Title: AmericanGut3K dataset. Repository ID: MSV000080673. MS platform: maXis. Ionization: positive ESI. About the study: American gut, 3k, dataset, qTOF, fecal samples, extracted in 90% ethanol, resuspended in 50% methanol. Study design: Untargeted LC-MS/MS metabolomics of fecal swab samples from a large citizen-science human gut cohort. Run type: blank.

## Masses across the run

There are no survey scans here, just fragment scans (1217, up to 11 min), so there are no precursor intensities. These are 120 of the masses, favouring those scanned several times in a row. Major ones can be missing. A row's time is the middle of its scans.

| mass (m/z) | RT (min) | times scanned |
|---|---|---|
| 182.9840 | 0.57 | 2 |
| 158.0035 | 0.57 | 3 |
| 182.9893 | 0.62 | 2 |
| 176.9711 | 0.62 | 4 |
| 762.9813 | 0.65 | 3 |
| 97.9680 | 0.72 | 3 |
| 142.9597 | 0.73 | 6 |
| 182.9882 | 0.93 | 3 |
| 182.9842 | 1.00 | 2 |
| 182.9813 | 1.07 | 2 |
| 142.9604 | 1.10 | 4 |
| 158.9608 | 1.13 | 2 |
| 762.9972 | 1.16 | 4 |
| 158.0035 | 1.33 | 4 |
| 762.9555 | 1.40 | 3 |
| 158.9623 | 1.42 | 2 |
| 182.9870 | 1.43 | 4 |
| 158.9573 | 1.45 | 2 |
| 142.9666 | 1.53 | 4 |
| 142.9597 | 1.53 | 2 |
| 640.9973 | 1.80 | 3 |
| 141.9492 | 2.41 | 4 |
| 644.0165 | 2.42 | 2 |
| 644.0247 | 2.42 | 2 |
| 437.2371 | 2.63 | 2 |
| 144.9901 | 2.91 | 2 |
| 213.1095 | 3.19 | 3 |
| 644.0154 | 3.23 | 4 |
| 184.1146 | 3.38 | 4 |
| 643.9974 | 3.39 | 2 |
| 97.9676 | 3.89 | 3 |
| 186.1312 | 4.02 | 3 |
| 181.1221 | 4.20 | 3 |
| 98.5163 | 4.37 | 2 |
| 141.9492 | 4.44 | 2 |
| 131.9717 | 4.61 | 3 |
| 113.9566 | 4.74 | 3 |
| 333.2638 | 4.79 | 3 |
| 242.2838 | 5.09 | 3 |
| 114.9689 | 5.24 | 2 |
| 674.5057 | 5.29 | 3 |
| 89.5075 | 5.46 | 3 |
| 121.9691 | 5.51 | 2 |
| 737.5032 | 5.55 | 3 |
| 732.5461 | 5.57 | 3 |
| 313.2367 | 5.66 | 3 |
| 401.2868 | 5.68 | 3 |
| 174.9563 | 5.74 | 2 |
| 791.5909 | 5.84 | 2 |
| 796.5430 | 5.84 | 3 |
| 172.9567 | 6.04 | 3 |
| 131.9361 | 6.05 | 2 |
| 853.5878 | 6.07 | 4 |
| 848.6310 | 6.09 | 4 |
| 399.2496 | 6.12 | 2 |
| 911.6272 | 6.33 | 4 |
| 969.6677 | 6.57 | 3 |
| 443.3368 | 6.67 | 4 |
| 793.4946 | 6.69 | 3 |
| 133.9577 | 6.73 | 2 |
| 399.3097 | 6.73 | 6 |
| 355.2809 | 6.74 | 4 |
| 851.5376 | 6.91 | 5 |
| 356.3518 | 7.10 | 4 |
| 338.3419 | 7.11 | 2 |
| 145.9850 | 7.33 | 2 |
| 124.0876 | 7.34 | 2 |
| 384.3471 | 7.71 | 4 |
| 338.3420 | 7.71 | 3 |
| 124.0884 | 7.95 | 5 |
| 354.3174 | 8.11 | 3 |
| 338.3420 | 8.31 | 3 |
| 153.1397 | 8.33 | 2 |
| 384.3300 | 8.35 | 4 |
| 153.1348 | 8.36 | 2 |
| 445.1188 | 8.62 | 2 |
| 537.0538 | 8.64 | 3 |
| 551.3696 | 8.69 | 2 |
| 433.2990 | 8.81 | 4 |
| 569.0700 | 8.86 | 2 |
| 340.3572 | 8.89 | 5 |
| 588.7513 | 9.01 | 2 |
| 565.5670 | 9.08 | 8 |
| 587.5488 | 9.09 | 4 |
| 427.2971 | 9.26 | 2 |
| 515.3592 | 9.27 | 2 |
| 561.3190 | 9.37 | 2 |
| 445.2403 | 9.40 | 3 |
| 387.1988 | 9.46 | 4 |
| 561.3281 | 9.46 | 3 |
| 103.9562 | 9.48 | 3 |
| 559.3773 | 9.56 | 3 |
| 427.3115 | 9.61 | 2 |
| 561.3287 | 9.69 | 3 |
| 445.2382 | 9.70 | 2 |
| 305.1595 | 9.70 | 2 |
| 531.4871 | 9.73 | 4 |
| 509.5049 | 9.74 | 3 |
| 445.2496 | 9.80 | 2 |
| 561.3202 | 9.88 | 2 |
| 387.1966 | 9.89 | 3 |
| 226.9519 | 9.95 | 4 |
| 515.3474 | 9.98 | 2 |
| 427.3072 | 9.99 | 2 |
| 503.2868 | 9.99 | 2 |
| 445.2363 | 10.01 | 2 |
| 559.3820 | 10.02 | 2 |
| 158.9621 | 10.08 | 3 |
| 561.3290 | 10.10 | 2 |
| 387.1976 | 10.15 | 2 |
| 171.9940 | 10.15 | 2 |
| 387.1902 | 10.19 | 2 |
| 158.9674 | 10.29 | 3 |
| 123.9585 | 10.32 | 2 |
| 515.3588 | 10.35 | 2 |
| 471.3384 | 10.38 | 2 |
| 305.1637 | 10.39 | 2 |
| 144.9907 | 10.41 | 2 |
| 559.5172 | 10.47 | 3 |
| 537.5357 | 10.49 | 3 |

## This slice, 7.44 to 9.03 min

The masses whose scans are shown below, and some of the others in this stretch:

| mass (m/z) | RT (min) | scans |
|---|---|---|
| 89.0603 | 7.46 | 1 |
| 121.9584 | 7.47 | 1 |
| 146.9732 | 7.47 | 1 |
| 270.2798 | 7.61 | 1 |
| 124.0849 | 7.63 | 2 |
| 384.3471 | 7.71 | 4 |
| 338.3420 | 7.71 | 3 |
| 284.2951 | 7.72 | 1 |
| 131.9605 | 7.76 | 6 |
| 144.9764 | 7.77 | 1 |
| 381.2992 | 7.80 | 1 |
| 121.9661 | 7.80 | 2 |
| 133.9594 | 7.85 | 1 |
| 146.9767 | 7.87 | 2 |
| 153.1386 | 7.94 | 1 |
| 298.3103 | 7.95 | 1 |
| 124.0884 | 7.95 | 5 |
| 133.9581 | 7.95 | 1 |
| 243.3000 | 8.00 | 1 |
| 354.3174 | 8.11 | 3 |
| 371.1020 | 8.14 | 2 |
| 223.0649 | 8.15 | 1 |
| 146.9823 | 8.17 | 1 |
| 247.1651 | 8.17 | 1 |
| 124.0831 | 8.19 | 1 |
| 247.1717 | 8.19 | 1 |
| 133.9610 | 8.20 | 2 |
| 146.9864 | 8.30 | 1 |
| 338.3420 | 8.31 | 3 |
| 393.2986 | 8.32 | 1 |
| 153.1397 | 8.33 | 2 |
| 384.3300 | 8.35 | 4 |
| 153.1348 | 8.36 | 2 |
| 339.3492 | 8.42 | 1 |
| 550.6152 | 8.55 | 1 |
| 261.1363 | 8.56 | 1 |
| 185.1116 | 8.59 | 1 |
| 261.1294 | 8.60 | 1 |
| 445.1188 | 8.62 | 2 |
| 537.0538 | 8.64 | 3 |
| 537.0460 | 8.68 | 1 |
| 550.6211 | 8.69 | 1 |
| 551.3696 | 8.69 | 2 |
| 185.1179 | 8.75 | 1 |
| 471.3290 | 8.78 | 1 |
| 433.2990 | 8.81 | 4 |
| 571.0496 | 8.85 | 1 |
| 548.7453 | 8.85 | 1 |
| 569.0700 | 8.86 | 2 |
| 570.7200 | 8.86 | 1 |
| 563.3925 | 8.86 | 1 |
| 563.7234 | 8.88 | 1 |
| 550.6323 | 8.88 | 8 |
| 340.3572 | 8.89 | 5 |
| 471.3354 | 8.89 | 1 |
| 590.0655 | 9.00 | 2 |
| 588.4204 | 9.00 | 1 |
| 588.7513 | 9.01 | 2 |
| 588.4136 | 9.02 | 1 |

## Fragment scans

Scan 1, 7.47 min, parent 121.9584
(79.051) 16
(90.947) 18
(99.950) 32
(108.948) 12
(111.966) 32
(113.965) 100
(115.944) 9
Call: Likely inorganic or metal-containing ion.

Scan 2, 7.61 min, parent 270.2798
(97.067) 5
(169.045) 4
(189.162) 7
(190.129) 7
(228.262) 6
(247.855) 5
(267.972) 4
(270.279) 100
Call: Best ion formula, uncertain: C17H36NO+. A better scan would help confirm this.

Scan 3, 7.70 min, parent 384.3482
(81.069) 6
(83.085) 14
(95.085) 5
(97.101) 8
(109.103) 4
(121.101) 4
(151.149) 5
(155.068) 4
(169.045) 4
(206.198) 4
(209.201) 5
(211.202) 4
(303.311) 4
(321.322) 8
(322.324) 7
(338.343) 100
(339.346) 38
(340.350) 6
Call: C23H46NO3+; most likely C23H45NO3 as [M+H]+. No structure assigned.
Peaks:
- 81.069 C6H9+
- 83.085 C6H11+
- 95.085 C7H11+
- 97.101 C7H13+
- 151.149 C11H19+
- 338.343 C22H44NO+ loss of CH2O2

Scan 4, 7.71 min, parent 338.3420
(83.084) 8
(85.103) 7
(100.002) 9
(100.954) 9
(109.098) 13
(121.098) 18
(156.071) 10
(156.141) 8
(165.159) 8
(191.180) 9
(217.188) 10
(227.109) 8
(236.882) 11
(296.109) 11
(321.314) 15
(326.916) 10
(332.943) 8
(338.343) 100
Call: Best ion formula, uncertain: C22H44NO+.

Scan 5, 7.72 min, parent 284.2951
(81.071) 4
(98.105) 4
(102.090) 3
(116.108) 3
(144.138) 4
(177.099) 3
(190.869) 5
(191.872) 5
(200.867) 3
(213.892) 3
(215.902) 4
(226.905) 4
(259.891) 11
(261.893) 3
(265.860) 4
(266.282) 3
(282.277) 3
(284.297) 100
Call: Unknown.

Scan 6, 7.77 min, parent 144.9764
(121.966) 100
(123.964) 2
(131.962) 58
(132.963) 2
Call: Likely inorganic or metal-containing ion.

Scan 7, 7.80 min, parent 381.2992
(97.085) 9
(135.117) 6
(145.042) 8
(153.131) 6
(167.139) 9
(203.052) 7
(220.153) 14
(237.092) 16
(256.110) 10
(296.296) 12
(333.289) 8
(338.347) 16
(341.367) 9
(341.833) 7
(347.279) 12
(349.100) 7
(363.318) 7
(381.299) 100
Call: Best ion formula, uncertain: C23H41O4+. A better scan would help confirm this.

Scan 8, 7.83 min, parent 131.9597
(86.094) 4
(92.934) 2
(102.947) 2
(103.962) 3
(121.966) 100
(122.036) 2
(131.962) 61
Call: Likely inorganic or metal-containing ion. A better scan would help confirm this.

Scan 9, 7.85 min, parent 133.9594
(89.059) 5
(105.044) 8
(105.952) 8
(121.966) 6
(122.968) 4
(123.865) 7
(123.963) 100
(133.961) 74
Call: Likely inorganic or metal-containing ion.

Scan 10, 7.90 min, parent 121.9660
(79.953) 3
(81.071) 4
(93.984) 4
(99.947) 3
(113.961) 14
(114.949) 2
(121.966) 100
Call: Likely inorganic or metal-containing ion. A better scan would help confirm this.

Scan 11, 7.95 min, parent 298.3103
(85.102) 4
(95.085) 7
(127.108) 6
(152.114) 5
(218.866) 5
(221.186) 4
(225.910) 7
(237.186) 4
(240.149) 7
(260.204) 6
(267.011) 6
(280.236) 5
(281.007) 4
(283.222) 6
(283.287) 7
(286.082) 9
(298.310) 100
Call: Best ion formula, uncertain: C19H40NO+.

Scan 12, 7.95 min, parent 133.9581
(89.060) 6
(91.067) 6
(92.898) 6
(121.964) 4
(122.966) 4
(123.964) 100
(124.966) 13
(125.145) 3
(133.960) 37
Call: Likely inorganic or metal-containing ion.

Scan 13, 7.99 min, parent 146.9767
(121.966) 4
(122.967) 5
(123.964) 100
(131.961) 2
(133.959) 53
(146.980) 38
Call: Likely inorganic or metal-containing ion.

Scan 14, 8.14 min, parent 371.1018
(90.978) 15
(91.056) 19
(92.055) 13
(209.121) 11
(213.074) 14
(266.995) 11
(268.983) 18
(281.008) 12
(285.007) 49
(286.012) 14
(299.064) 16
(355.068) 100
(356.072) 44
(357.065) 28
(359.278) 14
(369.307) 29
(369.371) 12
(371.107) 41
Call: Likely siloxane background ion.

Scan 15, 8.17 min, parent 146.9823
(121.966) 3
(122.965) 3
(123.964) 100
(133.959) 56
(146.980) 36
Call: Likely inorganic or metal-containing ion.

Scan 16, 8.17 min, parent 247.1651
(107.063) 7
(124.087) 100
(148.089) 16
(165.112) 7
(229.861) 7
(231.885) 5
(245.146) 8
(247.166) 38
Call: Best ion formula, uncertain: C12H19N6+. A better scan would help confirm this.
Peaks:
- 124.087 C6H10N3+
- 247.166 C12H19N6+ (precursor)

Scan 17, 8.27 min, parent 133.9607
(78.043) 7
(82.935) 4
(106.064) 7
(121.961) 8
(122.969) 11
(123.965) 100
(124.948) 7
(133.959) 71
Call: Likely inorganic or metal-containing ion.

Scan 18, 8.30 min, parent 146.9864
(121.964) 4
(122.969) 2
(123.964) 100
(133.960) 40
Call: Likely inorganic or metal-containing ion.

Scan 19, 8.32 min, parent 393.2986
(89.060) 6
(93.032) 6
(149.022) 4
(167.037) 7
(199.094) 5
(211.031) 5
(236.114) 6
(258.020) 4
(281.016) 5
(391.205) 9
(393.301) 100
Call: Best ion formula, uncertain: C24H41O4+. A better scan would help confirm this.

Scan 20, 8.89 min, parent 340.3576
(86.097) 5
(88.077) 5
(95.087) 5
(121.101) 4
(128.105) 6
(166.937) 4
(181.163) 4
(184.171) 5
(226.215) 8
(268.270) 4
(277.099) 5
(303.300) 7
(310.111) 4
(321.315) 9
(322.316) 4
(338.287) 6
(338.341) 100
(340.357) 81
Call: Best ion formula, uncertain: C22H46NO+.

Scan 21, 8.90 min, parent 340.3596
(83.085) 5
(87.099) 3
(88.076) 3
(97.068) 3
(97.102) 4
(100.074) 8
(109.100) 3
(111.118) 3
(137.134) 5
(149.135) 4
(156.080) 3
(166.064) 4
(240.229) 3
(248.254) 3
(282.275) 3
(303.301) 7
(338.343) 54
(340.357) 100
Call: Best ion formula, uncertain: C22H46NO+. A better scan would help confirm this.

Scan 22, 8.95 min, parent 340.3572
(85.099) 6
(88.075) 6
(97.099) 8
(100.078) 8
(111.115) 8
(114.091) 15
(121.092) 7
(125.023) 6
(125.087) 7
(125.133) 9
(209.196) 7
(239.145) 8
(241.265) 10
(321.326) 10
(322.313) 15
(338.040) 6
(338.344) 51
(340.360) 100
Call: No confident match or formula.

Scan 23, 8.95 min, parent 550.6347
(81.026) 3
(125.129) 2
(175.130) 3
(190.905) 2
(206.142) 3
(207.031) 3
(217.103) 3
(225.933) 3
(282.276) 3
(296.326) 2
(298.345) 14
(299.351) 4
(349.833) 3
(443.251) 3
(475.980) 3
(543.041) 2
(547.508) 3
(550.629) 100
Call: Unknown.

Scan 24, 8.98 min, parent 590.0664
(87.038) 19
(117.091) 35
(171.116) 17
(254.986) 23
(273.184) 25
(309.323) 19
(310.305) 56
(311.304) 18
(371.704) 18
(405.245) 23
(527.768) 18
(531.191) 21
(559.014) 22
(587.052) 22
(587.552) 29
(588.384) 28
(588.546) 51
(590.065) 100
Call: Likely inorganic or metal-containing ion. A better scan would help confirm this.

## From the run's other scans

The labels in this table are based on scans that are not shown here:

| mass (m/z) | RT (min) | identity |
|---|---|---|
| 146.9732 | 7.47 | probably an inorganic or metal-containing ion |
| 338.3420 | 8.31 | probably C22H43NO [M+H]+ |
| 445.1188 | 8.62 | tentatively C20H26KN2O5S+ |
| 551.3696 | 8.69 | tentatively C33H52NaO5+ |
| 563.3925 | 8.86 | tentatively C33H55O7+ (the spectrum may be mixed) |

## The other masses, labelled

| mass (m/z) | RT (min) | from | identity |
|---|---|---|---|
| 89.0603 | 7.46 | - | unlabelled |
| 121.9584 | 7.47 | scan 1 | probably an inorganic or metal-containing ion |
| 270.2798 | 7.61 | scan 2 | tentatively C17H36NO+ |
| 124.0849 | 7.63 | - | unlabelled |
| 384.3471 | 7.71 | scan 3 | probably C23H45NO3 [M+H]+ |
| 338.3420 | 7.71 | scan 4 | tentatively C22H44NO+ |
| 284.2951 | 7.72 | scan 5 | unlabelled |
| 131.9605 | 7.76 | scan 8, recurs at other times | probably an inorganic or metal-containing ion (perhaps background, or a peak's tail) |
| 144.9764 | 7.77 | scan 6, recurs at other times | probably an inorganic or metal-containing ion (perhaps background, or a peak's tail) |
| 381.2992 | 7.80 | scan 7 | tentatively C23H41O4+ |
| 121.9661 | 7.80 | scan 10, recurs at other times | probably an inorganic or metal-containing ion (perhaps background, or a peak's tail) |
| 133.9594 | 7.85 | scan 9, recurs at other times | probably an inorganic or metal-containing ion (perhaps background, or a peak's tail) |
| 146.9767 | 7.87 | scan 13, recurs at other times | probably an inorganic or metal-containing ion (perhaps background, or a peak's tail) |
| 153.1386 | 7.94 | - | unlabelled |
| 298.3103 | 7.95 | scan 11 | tentatively C19H40NO+ |
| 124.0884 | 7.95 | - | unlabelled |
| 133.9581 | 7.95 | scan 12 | probably an inorganic or metal-containing ion |
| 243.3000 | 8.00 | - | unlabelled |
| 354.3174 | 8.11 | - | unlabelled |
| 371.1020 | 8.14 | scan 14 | probably a siloxane background ion |
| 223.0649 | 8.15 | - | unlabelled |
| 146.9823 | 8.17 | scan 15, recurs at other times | probably an inorganic or metal-containing ion (perhaps background, or a peak's tail) |
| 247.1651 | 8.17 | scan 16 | tentatively C12H19N6+ |
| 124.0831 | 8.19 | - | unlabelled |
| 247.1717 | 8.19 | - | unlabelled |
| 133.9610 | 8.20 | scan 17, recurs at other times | probably an inorganic or metal-containing ion (perhaps background, or a peak's tail) |
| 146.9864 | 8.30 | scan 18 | probably an inorganic or metal-containing ion |
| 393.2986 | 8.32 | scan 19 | tentatively C24H41O4+ |
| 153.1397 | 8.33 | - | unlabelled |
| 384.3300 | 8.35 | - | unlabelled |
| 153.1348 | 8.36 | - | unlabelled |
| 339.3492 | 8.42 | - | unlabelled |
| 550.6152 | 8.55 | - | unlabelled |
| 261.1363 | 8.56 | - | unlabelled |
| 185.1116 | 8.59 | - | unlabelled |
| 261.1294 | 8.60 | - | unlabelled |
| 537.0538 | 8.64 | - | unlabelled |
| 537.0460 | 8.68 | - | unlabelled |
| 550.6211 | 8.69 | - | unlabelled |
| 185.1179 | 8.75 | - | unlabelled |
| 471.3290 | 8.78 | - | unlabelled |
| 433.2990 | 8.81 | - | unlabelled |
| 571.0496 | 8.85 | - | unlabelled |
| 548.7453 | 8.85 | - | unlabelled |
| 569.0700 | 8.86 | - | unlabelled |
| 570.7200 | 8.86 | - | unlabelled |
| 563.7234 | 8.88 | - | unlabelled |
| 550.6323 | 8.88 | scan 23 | unlabelled |
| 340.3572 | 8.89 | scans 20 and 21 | tentatively C22H46NO+ |
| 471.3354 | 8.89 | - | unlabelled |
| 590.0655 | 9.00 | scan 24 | probably an inorganic or metal-containing ion |
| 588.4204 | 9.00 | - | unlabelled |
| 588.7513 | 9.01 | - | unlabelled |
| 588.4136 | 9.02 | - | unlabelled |